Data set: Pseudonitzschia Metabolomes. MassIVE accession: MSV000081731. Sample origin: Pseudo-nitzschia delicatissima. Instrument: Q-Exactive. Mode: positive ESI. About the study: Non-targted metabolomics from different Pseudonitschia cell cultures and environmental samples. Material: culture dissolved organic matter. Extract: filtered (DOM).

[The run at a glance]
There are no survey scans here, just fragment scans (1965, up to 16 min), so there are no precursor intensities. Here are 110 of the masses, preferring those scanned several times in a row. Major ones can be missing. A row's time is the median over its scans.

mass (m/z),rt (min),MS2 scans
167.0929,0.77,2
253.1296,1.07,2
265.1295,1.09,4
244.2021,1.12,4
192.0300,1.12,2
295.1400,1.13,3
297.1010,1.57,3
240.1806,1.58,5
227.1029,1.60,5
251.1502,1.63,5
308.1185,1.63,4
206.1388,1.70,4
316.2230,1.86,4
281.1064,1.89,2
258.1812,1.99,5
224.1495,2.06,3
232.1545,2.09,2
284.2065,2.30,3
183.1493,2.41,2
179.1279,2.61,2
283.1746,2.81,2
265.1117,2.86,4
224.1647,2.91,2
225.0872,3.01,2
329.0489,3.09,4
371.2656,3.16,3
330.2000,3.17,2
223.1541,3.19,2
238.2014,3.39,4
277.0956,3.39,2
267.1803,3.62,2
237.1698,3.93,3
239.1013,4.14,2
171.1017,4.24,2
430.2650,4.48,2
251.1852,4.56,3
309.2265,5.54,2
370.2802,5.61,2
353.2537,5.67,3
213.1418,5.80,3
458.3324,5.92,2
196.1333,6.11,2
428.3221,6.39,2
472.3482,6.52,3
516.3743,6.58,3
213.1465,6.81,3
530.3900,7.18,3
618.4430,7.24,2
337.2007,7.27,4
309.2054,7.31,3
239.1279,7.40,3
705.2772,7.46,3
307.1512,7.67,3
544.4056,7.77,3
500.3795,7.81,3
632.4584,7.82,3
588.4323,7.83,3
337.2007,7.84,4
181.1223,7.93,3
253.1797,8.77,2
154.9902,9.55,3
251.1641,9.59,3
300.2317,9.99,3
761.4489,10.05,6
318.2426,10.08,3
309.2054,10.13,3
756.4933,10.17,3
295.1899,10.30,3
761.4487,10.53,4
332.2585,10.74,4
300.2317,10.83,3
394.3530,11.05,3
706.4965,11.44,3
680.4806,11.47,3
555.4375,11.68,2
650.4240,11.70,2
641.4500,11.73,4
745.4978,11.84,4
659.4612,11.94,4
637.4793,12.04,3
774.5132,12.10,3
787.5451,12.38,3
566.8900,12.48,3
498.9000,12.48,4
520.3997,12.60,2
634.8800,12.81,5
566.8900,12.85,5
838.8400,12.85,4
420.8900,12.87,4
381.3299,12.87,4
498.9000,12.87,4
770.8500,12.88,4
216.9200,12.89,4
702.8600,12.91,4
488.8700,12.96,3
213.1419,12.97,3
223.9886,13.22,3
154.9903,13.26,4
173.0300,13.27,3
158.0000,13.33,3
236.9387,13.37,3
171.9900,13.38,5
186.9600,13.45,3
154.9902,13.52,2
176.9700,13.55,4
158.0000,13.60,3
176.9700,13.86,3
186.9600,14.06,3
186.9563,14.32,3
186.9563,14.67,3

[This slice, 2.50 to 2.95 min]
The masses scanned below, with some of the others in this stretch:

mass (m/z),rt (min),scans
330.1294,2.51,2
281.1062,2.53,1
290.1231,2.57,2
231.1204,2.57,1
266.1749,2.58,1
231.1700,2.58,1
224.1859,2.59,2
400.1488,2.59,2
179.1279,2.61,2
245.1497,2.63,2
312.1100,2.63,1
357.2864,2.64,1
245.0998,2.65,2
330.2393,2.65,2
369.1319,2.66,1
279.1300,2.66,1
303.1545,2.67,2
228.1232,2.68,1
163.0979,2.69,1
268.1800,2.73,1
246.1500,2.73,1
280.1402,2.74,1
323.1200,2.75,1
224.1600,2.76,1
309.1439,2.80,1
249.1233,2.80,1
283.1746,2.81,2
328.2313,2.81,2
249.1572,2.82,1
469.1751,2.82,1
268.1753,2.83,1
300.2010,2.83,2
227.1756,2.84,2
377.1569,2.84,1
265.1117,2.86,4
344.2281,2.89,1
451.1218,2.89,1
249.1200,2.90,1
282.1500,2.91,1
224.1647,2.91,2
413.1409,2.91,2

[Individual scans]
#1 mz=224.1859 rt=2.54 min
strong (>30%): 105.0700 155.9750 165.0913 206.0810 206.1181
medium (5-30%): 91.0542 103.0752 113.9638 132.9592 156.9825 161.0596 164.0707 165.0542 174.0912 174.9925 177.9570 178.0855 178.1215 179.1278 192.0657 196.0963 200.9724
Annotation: Tentative composition C10H26NO4+. This spectrum alone may not be enough to confirm it.

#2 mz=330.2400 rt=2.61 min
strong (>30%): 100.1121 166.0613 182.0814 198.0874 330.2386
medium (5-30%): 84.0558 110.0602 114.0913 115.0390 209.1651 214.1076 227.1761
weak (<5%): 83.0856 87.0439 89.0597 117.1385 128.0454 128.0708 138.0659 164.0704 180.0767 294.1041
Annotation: Tentative composition C16H32N3O4+. This scan alone may not settle the call. (p = 0.78).
Peaks:
- 84.0558 C3H6N3+
- 87.0439 C4H7O2+
- 100.1121 C6H14N+
- 110.0602 C6H8NO+
- 114.0913 C6H12NO+
- 115.0390 C5H7O3+
- 138.0659 C6H8N3O+
- 164.0704 C9H10NO2+
- 166.0613 C7H8N3O2+
- 209.1651 C12H21N2O+
- 214.1076 C10H16NO4+
- 227.1761 C12H23N2O2+
- 330.2386 precursor

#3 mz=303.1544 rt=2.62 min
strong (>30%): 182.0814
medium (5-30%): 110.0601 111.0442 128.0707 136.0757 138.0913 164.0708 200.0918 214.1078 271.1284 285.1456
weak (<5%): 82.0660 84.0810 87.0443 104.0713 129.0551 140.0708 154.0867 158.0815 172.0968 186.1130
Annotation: Ranked ion formulas (unconfirmed): C13H23N2O6+ 0.79. Top candidate: [M+H]+ of C13H22N2O6. Assuming C13H23N2O6+: peaks explained: 285.1456 C13H21N2O5+, 271.1284 C12H19N2O5+, 214.1078 C10H16NO4+, 200.0918 C9H14NO4+, 182.0814 C9H12NO3+, 164.0708 C9H10NO2+, 138.0913 C8H12NO+, 136.0757 C8H10NO+, 128.0707 C6H10NO2+, 111.0442 C6H7O2+, 110.0601 C6H8NO+. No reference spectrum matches.

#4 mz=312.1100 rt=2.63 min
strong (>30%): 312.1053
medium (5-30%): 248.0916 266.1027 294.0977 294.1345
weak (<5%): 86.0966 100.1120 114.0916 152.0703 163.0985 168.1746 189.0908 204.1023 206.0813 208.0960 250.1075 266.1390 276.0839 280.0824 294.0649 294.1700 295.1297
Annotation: Fragments with one fitting formula: 152.0703 C8H10NO2+, 114.0916 C6H12NO+, 100.1120 C6H14N+, 86.0966 C5H12N+. Possible markers: 86.0966 (leucine or isoleucine immonium). No confident formula. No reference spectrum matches.

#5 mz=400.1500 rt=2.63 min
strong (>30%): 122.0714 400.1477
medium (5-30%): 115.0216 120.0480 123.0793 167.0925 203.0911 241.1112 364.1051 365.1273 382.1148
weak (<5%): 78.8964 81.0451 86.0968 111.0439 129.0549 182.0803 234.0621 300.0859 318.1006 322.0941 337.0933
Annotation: Fragments with one fitting formula: 167.0925 C7H11N4O+, 122.0714 C6H8N3+. No confident formula. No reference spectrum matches.

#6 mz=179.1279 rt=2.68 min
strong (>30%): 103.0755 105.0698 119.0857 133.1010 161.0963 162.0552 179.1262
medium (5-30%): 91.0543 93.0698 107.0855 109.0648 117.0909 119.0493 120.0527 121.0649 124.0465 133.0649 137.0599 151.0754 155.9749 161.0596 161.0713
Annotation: Ion C8H19O4+, likely [M+H]+ of C8H18O4; structure open.

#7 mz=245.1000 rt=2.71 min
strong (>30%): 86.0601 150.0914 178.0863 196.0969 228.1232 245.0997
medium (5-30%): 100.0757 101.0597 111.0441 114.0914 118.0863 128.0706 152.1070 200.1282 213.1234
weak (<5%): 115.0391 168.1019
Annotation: Composition C9H18NaO6+; not identified further. This ion alone may not settle the call. Much of the strong signal is not assigned to this ion.

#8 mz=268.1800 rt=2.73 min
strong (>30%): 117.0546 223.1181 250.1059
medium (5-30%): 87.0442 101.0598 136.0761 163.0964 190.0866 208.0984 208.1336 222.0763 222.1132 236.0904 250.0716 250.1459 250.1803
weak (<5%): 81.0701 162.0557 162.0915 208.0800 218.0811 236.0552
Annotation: No confident formula. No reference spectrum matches.

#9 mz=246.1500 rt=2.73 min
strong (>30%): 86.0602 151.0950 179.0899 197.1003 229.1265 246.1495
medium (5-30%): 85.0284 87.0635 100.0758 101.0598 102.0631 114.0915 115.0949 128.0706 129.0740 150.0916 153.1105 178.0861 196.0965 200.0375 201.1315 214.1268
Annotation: Fragments with one fitting formula: 150.0916 C9H12NO+, 128.0706 C6H10NO2+, 114.0915 C6H12NO+, 101.0598 C5H9O2+, 100.0758 C5H10NO+, 86.0602 C4H8NO+, 85.0284 C4H5O2+. No confident formula. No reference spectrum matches.

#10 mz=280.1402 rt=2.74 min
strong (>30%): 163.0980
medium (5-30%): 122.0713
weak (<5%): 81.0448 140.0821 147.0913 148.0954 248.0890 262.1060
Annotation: Ranked ion formulas (unconfirmed): C12H18N5O3+ 0.68. Top candidate: [M+H]+ of C12H17N5O3. Assuming C12H18N5O3+: fragments: 163.0980 C8H11N4+, 122.0713 C6H8N3+. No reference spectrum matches.

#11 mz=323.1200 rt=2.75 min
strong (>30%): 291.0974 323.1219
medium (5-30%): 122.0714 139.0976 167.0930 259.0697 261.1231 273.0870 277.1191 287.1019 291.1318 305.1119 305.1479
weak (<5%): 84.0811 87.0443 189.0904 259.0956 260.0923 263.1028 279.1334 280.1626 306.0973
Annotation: Fragments with one fitting formula: 122.0714 C6H8N3+. No confident formula. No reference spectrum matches.

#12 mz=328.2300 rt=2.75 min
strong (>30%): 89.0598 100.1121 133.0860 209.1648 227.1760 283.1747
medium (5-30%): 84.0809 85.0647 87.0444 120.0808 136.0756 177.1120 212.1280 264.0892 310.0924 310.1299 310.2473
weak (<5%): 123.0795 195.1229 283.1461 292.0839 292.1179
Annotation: Fragments with one fitting formula: 120.0808 C8H10N+, 100.1121 C6H14N+, 89.0598 C4H9O2+, 87.0444 C4H7O2+, 85.0647 C5H9O+, 84.0809 C5H10N+. Possible markers: 89.0598 (polyethylene glycol unit). No confident formula. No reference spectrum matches.

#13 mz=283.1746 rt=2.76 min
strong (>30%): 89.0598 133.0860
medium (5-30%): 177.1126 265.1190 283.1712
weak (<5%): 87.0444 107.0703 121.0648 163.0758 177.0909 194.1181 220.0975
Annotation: Likely Hexaethylene glycol, OCCOCCOCCOCCOCCOCCO (C12H26O7, [M+H]+). (p = 0.83). Class: Organooxygen compounds.
Peaks:
- 89.0598 C4H9O2+ (piece *CCOCCO)
- 133.0860 C6H13O3+ (piece *CCOCCOCCO)
- 177.1126 C8H17O4+ (piece *CCOCCOCCOCCO)
Possible structures for C12H26O7 [M+H]+ (probability):
- Hexaethylene glycol, OCCOCCOCCOCCOCCOCCO (0.83)
- none of these (0.17)

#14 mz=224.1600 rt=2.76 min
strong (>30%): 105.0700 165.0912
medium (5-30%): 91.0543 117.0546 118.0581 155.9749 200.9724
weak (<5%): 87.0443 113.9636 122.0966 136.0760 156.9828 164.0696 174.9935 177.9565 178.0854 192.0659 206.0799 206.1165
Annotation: No confident formula. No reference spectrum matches.

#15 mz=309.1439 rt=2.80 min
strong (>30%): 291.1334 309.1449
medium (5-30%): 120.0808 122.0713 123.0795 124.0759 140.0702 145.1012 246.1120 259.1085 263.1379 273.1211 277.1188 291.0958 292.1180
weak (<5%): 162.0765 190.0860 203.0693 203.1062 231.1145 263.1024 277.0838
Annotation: Tentative composition C15H21N2O5+. This scan alone may not settle the call. (p = 0.90).
Peaks:
- 120.0808 C8H10N+
- 124.0759 C7H10NO+
- 140.0702 C7H10NO2+
- 145.1012 C11H13+
- 162.0765 C6H12NO4+
- 190.0860 C11H12NO2+
- 203.1062 C13H15O2+
- 246.1120 C14H16NO3+
- 259.1085 C14H15N2O3+
- 263.1024 C13H15N2O4+
- 277.1188 C14H17N2O4+
- 291.1334 C15H19N2O4+
- 292.1180 C15H18NO5+
- 309.1449 precursor

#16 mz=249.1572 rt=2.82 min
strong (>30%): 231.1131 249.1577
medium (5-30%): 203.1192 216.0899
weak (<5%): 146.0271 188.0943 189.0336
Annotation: Composition C12H22N2NaO2+; not identified further. This ion alone may not settle the call.

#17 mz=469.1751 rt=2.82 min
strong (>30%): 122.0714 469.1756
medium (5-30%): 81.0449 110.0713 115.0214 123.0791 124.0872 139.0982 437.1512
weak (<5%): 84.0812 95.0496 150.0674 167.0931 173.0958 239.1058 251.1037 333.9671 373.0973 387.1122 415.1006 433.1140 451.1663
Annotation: Fragments with one fitting formula: 139.0982 C6H11N4+, 124.0872 C6H10N3+, 122.0714 C6H8N3+, 110.0713 C5H8N3+, 81.0449 C4H5N2+. Ranked ion formulas (unconfirmed): C20H29N4O7S+ 0.33. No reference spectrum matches.

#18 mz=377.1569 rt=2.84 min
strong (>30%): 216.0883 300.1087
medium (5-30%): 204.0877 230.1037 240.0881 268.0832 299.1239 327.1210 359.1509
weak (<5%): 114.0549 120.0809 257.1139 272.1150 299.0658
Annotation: No confident formula. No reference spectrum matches.

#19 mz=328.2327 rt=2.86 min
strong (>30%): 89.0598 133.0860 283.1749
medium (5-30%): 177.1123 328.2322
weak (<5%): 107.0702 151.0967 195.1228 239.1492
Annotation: Tentatively CCOCCOCCOCCOCCOCCOCCO (C14H30O7, [M+NH4]+). (p = 0.63). Class: Organooxygen compounds.
Peaks:
- 89.0598 C4H9O2+
- 133.0860 C6H13O3+
- 177.1123 C8H17O4+
- 195.1228 C8H19O5+
- 239.1492 C10H23O6+
- 283.1749 C12H27O7+
- 328.2322 precursor
Possible structures for C14H30O7 [M+NH4]+ (probability):
- CCOCCOCCOCCOCCOCCOCCO (0.63)
- none of these (0.37)

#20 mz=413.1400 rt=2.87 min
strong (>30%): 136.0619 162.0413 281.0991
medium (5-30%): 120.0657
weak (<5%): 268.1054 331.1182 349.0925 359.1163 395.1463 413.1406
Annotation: Likely N6-Threonylcarbamoyladenosine, CC(O)C(NC(=O)Nc1ncnc2c1ncn2C1OC(CO)C(O)C1O)C(=O)O (C15H20N6O8, [M+H]+). (p = 0.76). Class: Purine nucleosides.
Peaks:
- 120.0657 C4H10NO3+ (piece *NC(C(=O)O)C(C)O)
- 136.0619 C5H6N5+ protonated adenine
- 162.0413 C6H4N5O+
- 281.0991 C10H13N6O4+ (piece *n1cnc2c(NC(=O)NC(C(=O)O)C(C)O)ncnc21)
- 413.1406 precursor
Possible structures for C15H20N6O8 [M+H]+ (probability):
- N6-Threonylcarbamoyladenosine, CC(O)C(NC(=O)Nc1ncnc2c1ncn2C1OC(CO)C(O)C1O)C(=O)O (0.76)
- none of these (0.24)

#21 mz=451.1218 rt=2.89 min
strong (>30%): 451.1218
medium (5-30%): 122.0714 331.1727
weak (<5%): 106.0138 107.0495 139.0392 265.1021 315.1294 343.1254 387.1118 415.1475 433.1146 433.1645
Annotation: Fragments with one fitting formula: 139.0392 C7H7O3+, 122.0714 C6H8N3+, 107.0495 C7H7O+. No confident formula. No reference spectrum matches.

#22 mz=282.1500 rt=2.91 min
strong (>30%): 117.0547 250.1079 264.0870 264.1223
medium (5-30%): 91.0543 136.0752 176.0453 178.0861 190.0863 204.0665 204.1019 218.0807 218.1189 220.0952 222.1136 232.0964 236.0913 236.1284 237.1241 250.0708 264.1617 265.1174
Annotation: Fragments with one fitting formula: 117.0547 C5H9O3+, 91.0543 C7H7+. No confident formula. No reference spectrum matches.

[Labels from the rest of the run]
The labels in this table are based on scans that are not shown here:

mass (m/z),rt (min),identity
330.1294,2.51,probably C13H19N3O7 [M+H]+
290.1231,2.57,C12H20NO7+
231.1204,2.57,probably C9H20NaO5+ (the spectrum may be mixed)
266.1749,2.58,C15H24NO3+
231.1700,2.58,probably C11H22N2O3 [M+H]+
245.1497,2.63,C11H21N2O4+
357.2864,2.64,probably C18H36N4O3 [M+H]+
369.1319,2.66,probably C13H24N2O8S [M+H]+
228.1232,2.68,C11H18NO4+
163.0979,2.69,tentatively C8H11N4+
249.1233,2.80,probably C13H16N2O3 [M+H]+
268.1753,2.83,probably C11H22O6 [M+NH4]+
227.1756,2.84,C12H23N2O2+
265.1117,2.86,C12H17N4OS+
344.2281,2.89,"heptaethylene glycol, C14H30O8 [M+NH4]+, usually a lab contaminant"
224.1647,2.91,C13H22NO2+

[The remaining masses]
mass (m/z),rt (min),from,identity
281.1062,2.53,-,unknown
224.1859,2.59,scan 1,tentatively C10H26NO4+
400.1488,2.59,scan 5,unknown
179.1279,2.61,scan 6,probably C8H18O4 [M+H]+
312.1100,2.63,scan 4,unknown
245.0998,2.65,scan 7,probably C9H18NaO6+ (the spectrum may be mixed)
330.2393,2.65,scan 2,tentatively C16H32N3O4+
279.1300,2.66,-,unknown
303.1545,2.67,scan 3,unknown
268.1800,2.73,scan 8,unknown
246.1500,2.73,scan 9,unknown
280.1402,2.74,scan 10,unknown
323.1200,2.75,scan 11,unknown
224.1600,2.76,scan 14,unknown
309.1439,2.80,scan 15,tentatively C15H21N2O5+
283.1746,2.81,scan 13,"likely Hexaethylene glycol, C12H26O7 [M+H]+, usually a lab contaminant"
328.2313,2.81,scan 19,"tentatively CCOCCOCCOCCOCCOCCOCCO, C14H30O7 [M+NH4]+, usually a lab contaminant"
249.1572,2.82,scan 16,probably C12H22N2NaO2+
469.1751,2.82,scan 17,unknown
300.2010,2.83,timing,"probably [M+NH4]+ of the molecule that gives 283.1746 (likely Hexaethylene glycol), usually a lab contaminant"
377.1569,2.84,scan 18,unknown
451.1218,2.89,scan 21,unknown
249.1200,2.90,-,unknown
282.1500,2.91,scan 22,unknown
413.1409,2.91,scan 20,"likely N6-Threonylcarbamoyladenosine, C15H20N6O8 [M+H]+"

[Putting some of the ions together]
- At 2.81 min, 2 masses probably come from one molecule, likely Hexaethylene glycol (C12H26O7), usually a lab contaminant: 283.1746 [M+H]+ and 300.2010 [M+NH4]+.